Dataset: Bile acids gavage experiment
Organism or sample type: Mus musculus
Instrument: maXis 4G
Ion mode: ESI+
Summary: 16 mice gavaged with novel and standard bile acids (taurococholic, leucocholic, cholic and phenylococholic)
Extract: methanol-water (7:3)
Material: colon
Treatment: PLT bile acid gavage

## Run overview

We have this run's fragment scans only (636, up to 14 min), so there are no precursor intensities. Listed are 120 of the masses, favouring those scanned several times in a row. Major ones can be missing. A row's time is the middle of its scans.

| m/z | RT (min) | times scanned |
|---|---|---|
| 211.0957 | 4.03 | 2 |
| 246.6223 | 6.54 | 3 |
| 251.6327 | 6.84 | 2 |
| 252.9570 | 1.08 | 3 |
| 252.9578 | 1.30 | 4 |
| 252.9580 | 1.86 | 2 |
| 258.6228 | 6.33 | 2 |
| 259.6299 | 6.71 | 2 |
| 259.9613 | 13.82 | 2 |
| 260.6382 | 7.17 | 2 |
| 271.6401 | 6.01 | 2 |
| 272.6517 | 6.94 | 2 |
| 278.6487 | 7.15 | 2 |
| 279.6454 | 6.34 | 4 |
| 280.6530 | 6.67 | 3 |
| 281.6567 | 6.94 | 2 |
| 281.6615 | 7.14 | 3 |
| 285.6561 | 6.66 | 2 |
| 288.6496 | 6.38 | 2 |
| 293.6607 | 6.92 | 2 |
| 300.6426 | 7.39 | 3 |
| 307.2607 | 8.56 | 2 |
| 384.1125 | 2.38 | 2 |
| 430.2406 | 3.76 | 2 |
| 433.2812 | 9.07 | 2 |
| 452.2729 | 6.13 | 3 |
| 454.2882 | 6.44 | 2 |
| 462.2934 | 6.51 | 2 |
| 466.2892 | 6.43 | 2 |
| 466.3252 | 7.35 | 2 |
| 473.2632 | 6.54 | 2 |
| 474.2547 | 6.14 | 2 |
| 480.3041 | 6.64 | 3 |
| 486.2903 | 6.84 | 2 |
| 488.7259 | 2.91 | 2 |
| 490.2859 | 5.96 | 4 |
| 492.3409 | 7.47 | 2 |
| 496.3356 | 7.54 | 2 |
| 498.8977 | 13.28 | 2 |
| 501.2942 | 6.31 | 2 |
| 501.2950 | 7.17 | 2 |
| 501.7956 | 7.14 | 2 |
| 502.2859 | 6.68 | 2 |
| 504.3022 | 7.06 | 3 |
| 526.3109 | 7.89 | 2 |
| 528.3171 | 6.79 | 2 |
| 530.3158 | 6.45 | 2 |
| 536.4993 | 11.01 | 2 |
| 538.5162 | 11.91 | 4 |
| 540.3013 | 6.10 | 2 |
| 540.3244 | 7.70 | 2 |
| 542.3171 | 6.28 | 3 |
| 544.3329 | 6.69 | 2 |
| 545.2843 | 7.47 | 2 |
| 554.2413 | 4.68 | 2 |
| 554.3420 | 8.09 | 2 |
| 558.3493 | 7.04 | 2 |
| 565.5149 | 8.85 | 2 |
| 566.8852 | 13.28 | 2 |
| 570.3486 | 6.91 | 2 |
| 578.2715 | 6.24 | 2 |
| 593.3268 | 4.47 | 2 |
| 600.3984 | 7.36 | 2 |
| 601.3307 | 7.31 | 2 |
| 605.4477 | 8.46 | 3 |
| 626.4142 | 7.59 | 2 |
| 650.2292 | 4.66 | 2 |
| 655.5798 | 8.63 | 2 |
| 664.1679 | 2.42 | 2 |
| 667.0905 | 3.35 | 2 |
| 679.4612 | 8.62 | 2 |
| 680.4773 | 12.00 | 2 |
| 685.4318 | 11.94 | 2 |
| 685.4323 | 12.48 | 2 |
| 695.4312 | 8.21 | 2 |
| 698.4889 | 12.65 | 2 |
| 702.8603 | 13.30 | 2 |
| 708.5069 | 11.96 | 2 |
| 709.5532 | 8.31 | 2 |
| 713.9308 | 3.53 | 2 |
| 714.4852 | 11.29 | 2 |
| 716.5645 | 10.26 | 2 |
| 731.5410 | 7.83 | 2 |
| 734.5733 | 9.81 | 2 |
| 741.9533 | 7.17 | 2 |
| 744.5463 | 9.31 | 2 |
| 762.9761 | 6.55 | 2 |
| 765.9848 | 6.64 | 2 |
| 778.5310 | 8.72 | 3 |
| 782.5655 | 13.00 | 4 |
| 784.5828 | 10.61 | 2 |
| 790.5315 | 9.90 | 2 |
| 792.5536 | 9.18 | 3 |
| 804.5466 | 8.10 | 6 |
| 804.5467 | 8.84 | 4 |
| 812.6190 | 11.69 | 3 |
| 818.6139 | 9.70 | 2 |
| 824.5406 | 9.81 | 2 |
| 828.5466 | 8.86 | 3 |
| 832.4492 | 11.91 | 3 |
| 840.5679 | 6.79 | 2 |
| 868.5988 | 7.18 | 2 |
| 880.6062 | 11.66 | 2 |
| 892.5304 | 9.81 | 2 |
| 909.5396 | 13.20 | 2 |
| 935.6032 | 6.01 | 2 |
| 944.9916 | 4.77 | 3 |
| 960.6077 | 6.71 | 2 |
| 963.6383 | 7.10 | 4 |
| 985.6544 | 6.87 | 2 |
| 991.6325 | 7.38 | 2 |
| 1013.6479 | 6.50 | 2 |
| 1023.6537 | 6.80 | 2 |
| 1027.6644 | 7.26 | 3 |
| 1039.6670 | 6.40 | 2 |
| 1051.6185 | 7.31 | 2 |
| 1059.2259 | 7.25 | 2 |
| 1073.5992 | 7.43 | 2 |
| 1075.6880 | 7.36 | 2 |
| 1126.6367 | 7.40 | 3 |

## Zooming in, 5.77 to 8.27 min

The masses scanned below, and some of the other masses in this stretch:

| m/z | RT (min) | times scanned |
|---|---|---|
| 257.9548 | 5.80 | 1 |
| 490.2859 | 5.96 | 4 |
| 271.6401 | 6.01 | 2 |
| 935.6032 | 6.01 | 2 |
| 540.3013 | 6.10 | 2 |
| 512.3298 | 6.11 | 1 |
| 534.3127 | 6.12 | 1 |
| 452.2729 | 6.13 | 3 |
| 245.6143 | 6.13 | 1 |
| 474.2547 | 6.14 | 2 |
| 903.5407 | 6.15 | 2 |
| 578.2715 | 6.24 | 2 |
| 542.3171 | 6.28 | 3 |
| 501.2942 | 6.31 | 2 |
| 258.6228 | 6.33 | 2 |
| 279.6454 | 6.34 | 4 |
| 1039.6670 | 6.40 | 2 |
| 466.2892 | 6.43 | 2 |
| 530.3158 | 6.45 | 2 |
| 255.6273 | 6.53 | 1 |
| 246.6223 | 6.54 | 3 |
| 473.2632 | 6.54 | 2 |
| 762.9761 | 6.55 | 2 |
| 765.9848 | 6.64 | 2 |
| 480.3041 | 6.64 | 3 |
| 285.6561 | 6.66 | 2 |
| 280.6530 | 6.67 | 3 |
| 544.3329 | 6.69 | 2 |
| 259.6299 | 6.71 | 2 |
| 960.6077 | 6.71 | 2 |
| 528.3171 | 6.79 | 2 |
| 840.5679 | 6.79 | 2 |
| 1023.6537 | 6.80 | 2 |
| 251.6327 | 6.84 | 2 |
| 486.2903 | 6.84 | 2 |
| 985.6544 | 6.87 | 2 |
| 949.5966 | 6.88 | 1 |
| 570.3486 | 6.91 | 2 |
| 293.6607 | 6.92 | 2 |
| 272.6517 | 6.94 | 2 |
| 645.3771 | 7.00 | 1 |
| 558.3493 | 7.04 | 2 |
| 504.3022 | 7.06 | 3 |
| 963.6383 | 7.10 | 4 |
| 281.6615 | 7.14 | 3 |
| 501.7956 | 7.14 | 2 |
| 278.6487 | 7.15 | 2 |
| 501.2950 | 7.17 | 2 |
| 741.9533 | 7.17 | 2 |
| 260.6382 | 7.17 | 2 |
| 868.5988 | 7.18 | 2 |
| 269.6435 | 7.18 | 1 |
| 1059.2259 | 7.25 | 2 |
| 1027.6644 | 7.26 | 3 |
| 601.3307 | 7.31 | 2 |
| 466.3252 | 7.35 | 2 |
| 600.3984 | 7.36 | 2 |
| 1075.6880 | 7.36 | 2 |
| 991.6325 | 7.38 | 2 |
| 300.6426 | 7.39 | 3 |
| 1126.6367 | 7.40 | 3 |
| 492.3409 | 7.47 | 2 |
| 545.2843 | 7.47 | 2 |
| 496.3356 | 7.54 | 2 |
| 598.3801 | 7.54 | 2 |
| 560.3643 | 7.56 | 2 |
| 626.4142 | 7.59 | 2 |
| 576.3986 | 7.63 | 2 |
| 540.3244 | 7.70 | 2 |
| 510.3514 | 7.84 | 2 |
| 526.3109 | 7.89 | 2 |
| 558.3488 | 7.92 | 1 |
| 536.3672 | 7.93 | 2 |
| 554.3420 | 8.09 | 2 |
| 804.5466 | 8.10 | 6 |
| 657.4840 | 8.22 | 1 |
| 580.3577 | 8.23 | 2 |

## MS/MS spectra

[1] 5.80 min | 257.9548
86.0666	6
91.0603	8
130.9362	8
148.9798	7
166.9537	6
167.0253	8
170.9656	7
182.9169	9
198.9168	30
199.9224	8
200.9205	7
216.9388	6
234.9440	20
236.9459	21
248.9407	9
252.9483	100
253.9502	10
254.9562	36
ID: Reads as inorganic or metal-containing ion. Estimated probability 0.65.

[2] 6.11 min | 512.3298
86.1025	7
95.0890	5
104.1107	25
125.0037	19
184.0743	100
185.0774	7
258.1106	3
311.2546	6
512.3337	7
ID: Tentatively the lipid LPC 16:0;O (C24H50NO8P, [M+H]+). A better scan would help confirm this. Estimated probability 0.78.

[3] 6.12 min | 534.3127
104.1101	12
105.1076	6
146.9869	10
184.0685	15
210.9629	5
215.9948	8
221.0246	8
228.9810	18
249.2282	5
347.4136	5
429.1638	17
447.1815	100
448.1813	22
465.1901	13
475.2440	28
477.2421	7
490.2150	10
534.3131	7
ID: Comes out with scan 2, and the two masses fit one molecule, C24H50NO8P, as [M+H]+ there and [M+Na]+ here. The ion is then C24H50NNaO8P+.

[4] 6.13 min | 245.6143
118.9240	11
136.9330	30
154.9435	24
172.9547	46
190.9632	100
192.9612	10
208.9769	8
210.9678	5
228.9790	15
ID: Reads as inorganic or metal-containing ion. Estimated probability 0.80.

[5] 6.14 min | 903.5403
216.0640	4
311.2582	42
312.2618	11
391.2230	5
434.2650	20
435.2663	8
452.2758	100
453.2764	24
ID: Best ion formula, uncertain: C42H85N2O14P2+. Estimated probability 0.82. Likely class: Glycerophospholipids.
Peak formulas, by exact mass: 216.0640 = C5H15NO6P+; 311.2582 = C19H35O3+; 391.2230 = C21H31N2O5+

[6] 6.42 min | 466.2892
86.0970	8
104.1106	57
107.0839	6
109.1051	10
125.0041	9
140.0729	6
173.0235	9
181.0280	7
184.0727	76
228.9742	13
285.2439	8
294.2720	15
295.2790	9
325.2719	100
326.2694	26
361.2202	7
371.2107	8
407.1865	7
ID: Ion formula C22H45NO7P+; adduct and structure open.

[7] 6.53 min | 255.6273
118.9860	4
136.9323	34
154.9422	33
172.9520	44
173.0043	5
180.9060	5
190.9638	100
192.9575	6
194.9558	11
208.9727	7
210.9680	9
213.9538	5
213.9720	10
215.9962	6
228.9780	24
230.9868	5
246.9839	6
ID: Reads as inorganic or metal-containing ion. Estimated probability 0.80.

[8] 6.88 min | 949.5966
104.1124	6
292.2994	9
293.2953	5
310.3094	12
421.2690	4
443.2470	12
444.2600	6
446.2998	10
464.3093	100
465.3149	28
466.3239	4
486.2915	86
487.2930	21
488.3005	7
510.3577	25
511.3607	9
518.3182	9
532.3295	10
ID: Best ion formula, uncertain: C46H92N2NaO12P2+. This ion alone may not settle the call. Estimated probability 0.68.
Peak formulas, by exact mass: 292.2994 = C20H38N+; 293.2953 = C19H37N2+; 532.3295 = C25H53NNaO5P2+

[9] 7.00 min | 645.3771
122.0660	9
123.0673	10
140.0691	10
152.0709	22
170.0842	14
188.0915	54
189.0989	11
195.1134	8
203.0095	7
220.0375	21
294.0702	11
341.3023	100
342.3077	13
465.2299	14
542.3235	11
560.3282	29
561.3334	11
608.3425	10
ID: Unknown.

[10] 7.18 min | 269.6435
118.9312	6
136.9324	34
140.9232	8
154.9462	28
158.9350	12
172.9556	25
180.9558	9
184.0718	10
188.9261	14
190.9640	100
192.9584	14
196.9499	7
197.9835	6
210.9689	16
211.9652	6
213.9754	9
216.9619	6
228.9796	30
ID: Reads as inorganic or metal-containing ion. Estimated probability 0.80.

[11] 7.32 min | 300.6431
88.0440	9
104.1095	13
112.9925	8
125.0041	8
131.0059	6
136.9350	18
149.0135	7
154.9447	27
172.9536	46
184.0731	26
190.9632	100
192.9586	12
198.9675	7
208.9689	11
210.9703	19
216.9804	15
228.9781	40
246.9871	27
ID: Reads as inorganic or metal-containing ion. Estimated probability 0.80.

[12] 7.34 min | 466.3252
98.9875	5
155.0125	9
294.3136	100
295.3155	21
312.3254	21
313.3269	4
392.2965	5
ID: Ion formula C23H49NO6P+; adduct and structure open. A better scan would help confirm this.

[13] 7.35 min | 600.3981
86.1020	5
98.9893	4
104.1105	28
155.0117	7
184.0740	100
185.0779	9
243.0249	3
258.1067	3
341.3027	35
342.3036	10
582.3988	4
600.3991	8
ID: Likely the lipid LPC 24:4 (C32H58NO7P, [M+H]+). A better scan would help confirm this. Estimated probability 0.78.

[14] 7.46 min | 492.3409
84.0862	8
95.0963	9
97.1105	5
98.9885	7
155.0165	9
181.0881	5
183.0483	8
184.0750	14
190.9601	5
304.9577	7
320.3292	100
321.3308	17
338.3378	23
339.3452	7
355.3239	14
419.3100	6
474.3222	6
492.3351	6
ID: Best ion formula, uncertain: C25H51NO6P+.

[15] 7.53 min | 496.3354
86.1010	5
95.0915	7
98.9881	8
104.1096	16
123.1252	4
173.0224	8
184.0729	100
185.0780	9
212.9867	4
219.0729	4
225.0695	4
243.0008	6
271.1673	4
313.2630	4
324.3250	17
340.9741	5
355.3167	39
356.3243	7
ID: Ion formula C24H51NO7P+; adduct and structure open. A better scan would help confirm this. Estimated probability 0.97.
Peak formulas, by exact mass: 271.1673 = C11H28O5P+

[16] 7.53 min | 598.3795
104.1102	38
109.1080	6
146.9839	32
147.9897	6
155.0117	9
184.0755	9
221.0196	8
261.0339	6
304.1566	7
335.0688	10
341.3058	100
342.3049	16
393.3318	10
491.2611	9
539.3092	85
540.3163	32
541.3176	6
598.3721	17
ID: Likely the lipid LPC 22:2 (C30H58NO7P, [M+Na]+).

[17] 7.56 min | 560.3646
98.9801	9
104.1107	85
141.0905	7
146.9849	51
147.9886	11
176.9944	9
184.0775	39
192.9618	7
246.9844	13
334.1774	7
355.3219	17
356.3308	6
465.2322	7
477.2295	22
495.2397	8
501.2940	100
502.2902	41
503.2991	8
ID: Ion formula C27H56NNaO7P+; adduct and structure open.

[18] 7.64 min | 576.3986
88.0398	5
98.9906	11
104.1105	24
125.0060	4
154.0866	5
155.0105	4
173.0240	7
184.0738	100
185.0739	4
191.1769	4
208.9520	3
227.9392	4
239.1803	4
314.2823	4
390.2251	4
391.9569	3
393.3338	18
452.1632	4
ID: C30H59NO7P+; most likely C30H58NO7P as [M+H]+. No structure assigned. Estimated probability 0.77. Likely class: Glycerophospholipids.
Peak formulas, by exact mass: 88.0398 = C3H6NO2+; 154.0866 = C8H12NO2+; 239.1803 = C18H23+

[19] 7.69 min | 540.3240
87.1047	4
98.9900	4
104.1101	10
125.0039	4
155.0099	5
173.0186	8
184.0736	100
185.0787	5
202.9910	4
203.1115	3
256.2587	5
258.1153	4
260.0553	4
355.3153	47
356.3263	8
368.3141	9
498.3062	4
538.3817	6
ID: Tentatively the lipid LPS 19:0 (C25H50NO9P, [M+H]+). A better scan would help confirm this. Estimated probability 0.53.
Peak formulas, by exact mass: 155.0099 = C3H8O5P+

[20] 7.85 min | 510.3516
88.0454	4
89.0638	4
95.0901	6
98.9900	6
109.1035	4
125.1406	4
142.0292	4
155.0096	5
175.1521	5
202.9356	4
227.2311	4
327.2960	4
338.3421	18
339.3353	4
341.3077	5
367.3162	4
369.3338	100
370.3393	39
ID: Ion formula C25H53NO7P+; adduct and structure open. A better scan would help confirm this.

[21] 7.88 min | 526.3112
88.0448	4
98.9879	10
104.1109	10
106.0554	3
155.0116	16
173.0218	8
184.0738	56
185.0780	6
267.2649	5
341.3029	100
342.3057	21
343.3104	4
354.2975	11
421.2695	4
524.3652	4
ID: Best ion formula, uncertain: C24H49NO9P+. A better scan would help confirm this.

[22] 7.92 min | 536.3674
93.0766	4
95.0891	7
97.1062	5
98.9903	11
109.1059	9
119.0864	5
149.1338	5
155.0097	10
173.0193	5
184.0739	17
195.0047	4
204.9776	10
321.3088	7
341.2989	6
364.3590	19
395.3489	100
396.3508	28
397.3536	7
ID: Best ion formula, uncertain: C27H55NO7P+. A better scan would help confirm this.

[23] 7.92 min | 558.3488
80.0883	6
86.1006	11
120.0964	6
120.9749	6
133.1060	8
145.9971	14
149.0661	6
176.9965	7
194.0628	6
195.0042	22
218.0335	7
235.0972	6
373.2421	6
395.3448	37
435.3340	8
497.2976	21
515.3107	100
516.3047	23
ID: Likely the lipid LPE 22:1 (C27H54NO7P, [M+Na]+). Estimated probability 0.76.
Peak formulas, by exact mass: 145.9971 = C2H6NNaO3P+; 195.0042 = C3H9NaO6P+; 235.0972 = C13H15O4+; 515.3107 = C25H49NaO7P+

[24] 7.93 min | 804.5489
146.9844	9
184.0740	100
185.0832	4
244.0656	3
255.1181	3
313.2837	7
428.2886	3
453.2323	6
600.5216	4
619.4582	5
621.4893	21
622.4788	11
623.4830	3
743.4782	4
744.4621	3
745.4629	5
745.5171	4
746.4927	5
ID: Likely the lipid PC 38:7 (C46H78NO8P, [M+H]+). A better scan would help confirm this. Estimated probability 0.88.
Peak formulas, by exact mass: 146.9844 = C4H4O4P+; 621.4893 = C41H65O4+; 745.5171 = C44H74O7P+

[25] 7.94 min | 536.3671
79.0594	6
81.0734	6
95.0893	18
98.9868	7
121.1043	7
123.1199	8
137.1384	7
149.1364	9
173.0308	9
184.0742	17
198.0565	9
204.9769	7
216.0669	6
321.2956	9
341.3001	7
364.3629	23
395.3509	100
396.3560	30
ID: Appears at about the same time as scan 23, and the two masses fit one molecule, C27H54NO7P, as [M+Na]+ there and [M+H]+ here. The ion is then C27H55NO7P+.

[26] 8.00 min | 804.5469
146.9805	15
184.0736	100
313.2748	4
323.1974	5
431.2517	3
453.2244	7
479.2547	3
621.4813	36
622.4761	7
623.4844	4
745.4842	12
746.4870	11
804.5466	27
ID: Likely the lipid PC 38:7 (C46H78NO8P, [M+H]+). Estimated probability 0.89.
Peak formulas, by exact mass: 746.4870 = C43H71O8P+•; 804.5466 = precursor

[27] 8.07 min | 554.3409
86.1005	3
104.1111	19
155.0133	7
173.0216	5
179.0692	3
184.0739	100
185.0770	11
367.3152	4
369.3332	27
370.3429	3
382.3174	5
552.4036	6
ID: Likely the lipid LPS 20:0 (C26H52NO9P, [M+H]+). Estimated probability 0.75.
Peak formulas, by exact mass: 173.0216 = C3H10O6P+

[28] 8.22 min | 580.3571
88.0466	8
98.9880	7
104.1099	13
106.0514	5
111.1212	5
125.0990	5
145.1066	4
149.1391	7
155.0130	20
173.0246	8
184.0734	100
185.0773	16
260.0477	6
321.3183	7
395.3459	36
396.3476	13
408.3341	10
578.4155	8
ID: Tentatively the lipid LPS 22:1 (C28H54NO9P, [M+H]+). Estimated probability 0.54.
Peak formulas, by exact mass: 260.0477 = C13H11NO3P+

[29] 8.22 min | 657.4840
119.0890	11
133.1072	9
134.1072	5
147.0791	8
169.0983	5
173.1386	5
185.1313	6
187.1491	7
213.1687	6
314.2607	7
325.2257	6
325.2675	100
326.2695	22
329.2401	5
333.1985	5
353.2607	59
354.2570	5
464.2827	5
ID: Best ion formula, uncertain: C44H65O4+. A better scan would help confirm this. Much of the strong signal is not assigned to this ion.

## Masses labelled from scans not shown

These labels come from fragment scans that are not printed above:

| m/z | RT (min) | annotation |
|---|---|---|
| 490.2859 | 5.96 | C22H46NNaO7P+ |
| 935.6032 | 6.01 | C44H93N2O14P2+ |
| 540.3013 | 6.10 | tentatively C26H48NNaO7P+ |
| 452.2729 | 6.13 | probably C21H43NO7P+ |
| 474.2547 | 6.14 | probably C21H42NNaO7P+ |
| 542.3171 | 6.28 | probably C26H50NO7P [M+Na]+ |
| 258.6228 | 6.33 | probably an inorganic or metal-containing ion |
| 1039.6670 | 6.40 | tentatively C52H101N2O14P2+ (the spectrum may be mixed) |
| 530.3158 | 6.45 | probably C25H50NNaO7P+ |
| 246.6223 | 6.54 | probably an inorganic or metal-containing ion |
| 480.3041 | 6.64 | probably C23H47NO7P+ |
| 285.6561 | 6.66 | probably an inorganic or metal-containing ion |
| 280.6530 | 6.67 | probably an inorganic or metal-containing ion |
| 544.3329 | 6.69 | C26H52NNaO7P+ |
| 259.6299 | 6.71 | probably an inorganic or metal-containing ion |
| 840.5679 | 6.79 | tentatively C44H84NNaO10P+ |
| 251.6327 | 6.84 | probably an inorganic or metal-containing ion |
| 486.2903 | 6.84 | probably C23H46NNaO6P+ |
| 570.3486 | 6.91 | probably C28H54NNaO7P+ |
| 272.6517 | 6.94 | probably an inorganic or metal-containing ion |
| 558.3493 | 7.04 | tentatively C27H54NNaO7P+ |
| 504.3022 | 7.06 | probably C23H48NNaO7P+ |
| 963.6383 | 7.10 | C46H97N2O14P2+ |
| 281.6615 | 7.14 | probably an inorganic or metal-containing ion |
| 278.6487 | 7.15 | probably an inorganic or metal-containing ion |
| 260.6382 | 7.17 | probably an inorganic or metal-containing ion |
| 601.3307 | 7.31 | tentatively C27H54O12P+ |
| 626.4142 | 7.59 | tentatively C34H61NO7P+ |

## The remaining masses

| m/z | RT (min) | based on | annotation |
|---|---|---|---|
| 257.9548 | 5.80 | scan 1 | probably an inorganic or metal-containing ion |
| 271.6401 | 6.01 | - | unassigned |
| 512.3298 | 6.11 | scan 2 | tentatively LPC 16:0;O, C24H50NO8P [M+H]+ |
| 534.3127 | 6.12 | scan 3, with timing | probably [M+Na]+ of the molecule that gives 512.3298 (tentatively LPC 16:0;O) |
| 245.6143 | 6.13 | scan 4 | probably an inorganic or metal-containing ion |
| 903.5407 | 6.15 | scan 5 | tentatively C42H85N2O14P2+ |
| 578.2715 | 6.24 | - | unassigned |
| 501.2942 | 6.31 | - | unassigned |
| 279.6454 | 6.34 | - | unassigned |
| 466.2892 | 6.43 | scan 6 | probably C22H45NO7P+ |
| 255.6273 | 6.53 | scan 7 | probably an inorganic or metal-containing ion |
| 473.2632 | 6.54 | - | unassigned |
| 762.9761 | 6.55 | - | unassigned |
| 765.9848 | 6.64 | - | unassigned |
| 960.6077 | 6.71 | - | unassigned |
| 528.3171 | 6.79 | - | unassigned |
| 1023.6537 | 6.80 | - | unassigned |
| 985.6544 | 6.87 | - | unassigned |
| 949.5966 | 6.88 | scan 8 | tentatively C46H92N2NaO12P2+ |
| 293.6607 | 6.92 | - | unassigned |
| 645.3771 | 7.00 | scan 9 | unassigned |
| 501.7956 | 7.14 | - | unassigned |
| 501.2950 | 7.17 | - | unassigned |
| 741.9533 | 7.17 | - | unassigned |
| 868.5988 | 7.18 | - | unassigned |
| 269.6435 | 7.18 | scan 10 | probably an inorganic or metal-containing ion |
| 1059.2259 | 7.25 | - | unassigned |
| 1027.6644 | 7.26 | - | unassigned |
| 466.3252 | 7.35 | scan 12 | probably C23H49NO6P+ |
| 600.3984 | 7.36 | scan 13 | likely LPC 24:4, C32H58NO7P [M+H]+ |
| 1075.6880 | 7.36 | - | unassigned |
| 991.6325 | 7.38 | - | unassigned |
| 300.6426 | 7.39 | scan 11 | probably an inorganic or metal-containing ion |
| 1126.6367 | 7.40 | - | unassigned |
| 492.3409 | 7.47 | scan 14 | tentatively C25H51NO6P+ |
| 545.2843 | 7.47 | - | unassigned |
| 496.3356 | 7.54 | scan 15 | probably C24H51NO7P+ |
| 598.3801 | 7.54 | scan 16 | likely LPC 22:2, C30H58NO7P [M+Na]+ |
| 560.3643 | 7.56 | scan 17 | probably C27H56NNaO7P+ |
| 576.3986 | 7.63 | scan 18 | probably C30H58NO7P [M+H]+ |
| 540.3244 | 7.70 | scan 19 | tentatively LPS 19:0, C25H50NO9P [M+H]+ |
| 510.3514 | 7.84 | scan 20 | probably C25H53NO7P+ |
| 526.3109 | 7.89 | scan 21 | tentatively C24H49NO9P+ |
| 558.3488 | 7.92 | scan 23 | likely LPE 22:1, C27H54NO7P [M+Na]+ |
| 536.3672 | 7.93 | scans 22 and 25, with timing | probably [M+H]+ of the molecule that gives 558.3488 (likely LPE 22:1) |
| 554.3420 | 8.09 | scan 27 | likely LPS 20:0, C26H52NO9P [M+H]+ |
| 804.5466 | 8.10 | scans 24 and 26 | likely PC 38:7, C46H78NO8P [M+H]+ |
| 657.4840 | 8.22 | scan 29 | tentatively C44H65O4+ (the spectrum may be mixed) |
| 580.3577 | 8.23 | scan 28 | tentatively LPS 22:1, C28H54NO9P [M+H]+ |

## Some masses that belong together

- At 6.11 min, 2 masses probably come from one molecule, tentatively LPC 16:0;O (C24H50NO8P): 512.3298 [M+H]+ and 534.3127 [M+Na]+.
- At 7.92 min, 2 masses probably come from one molecule, likely LPE 22:1 (C27H54NO7P): 558.3488 [M+Na]+ and 536.3672 [M+H]+.